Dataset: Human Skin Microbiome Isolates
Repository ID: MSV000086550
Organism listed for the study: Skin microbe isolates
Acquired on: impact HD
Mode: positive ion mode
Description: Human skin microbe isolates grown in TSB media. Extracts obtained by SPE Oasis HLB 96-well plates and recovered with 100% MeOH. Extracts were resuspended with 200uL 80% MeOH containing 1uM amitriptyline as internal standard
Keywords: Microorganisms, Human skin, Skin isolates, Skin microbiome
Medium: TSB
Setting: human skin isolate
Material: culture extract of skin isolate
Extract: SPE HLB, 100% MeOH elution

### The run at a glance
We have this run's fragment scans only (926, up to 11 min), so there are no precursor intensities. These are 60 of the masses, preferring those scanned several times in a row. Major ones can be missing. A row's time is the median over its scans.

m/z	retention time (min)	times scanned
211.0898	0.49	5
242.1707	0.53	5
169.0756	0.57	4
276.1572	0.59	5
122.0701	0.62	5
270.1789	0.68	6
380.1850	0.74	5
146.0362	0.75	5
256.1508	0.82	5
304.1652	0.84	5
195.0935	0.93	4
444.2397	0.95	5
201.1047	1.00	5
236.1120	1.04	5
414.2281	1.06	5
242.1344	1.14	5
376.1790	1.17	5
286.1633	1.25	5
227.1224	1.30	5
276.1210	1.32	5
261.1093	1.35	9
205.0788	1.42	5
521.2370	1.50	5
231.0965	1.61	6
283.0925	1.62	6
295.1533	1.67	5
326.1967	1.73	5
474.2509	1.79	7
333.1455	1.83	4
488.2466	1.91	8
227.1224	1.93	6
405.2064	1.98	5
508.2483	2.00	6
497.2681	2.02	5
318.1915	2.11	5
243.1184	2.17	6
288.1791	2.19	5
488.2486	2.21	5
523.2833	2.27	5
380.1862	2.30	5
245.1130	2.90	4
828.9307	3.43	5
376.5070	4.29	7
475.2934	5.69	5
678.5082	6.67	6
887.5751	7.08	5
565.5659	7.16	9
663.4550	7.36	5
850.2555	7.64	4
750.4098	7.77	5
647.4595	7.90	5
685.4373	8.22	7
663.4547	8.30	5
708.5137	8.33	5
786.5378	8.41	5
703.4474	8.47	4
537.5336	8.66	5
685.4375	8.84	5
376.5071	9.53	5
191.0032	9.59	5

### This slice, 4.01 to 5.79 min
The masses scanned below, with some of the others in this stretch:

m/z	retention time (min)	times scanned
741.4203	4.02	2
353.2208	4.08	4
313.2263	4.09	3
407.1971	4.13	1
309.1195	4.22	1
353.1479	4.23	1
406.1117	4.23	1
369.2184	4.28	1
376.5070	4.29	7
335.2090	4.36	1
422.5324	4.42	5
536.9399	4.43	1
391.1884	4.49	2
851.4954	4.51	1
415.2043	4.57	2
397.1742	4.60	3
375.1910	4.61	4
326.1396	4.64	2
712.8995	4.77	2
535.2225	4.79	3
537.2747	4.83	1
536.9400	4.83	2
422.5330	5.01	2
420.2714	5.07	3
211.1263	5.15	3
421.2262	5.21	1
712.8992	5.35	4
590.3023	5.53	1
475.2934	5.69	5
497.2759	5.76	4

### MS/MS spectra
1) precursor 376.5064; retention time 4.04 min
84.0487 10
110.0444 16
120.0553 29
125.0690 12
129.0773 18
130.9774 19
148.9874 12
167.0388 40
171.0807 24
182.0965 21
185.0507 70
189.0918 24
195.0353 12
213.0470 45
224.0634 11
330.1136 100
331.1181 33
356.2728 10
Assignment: Likely inorganic or metal-containing ion. A better scan would help confirm this. (p = 0.64)

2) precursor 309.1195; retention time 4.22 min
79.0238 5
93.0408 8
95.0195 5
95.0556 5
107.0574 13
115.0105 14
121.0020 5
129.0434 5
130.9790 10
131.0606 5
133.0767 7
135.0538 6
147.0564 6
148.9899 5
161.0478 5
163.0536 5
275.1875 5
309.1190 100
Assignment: By mass alone: 131.0606 C8H7N2+.

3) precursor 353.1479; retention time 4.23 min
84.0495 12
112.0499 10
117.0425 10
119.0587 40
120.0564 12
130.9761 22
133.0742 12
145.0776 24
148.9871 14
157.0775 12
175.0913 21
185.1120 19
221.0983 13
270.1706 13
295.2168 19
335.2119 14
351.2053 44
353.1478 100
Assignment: Tentative composition C18H22N2NaO4+. A better scan would help confirm this.

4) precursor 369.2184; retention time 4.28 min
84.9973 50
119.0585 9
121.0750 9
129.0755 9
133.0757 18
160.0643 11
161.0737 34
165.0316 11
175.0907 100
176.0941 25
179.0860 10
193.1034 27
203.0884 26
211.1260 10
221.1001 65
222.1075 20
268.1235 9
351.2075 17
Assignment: Neutral losses: H2O to 351.2075. By mass alone: 133.0757 C8H9N2+.

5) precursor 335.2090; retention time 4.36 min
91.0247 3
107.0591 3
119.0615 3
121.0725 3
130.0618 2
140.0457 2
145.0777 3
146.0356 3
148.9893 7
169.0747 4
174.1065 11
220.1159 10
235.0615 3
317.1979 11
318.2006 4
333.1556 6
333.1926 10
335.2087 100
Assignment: Neutral losses: H2O to 317.1979. By mass alone: 140.0457 C5H6N3O2+.

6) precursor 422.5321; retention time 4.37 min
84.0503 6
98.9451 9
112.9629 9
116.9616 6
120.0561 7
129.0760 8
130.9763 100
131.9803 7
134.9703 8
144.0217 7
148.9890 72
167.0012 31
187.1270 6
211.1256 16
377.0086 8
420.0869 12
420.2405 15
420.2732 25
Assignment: Likely inorganic or metal-containing ion. (p = 0.80)

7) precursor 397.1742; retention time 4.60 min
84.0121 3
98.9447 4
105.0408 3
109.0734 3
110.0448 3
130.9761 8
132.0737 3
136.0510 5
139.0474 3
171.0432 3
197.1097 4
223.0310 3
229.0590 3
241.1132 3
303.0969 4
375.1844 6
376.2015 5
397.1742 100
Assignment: Tentative composition C20H26N2NaO5+. A better scan would help confirm this.

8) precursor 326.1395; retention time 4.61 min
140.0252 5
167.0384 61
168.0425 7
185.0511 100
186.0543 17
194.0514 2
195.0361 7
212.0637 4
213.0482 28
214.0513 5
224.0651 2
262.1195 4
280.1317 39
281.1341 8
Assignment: Tentative composition C19H20NO4+. Some main peaks are unassigned, so the spectrum may be mixed.

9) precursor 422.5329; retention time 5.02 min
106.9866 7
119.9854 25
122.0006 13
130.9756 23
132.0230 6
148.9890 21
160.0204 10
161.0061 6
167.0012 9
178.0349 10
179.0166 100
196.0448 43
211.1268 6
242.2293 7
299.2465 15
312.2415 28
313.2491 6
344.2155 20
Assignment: Likely inorganic or metal-containing ion. A better scan would help confirm this. (p = 0.78)

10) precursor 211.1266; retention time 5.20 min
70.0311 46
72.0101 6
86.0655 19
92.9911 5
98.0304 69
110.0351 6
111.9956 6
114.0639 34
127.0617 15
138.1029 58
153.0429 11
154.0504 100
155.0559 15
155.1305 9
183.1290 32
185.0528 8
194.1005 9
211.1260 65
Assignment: Not annotated.

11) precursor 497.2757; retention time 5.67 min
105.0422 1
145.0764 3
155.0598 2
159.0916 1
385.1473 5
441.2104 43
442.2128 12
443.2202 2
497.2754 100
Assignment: Tentative composition C26H34N8NaO+. A better scan would help confirm this.

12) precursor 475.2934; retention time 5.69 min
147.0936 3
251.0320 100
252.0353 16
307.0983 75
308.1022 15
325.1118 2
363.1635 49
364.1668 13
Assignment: Tentative composition C26H35N8O+. This ion alone may not settle the call. Some main peaks are unassigned, so the spectrum may be mixed.

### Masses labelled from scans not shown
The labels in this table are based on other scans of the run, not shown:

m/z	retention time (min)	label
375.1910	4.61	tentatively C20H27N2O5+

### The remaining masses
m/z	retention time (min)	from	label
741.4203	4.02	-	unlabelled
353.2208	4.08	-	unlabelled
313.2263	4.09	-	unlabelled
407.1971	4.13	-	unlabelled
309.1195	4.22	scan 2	unlabelled
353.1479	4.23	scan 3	tentatively C18H22N2NaO4+
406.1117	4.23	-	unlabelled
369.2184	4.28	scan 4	unlabelled
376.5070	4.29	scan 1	probably an inorganic or metal-containing ion
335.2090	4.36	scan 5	unlabelled
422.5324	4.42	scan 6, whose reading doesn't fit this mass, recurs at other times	unlabelled (perhaps background, or a peak's tail)
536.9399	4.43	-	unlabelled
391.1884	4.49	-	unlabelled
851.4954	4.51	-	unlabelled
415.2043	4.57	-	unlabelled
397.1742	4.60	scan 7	tentatively C20H26N2NaO5+
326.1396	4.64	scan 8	tentatively C19H20NO4+ (the spectrum may be mixed)
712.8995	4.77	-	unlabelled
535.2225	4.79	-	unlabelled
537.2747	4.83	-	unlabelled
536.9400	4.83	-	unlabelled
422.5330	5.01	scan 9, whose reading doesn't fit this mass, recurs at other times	unlabelled (perhaps background, or a peak's tail)
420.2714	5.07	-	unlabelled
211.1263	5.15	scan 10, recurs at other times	unlabelled (perhaps background, or a peak's tail)
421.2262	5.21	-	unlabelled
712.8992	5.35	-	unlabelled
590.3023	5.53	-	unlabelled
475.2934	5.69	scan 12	tentatively C26H35N8O+ (the spectrum may be mixed)
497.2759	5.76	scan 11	tentatively C26H34N8NaO+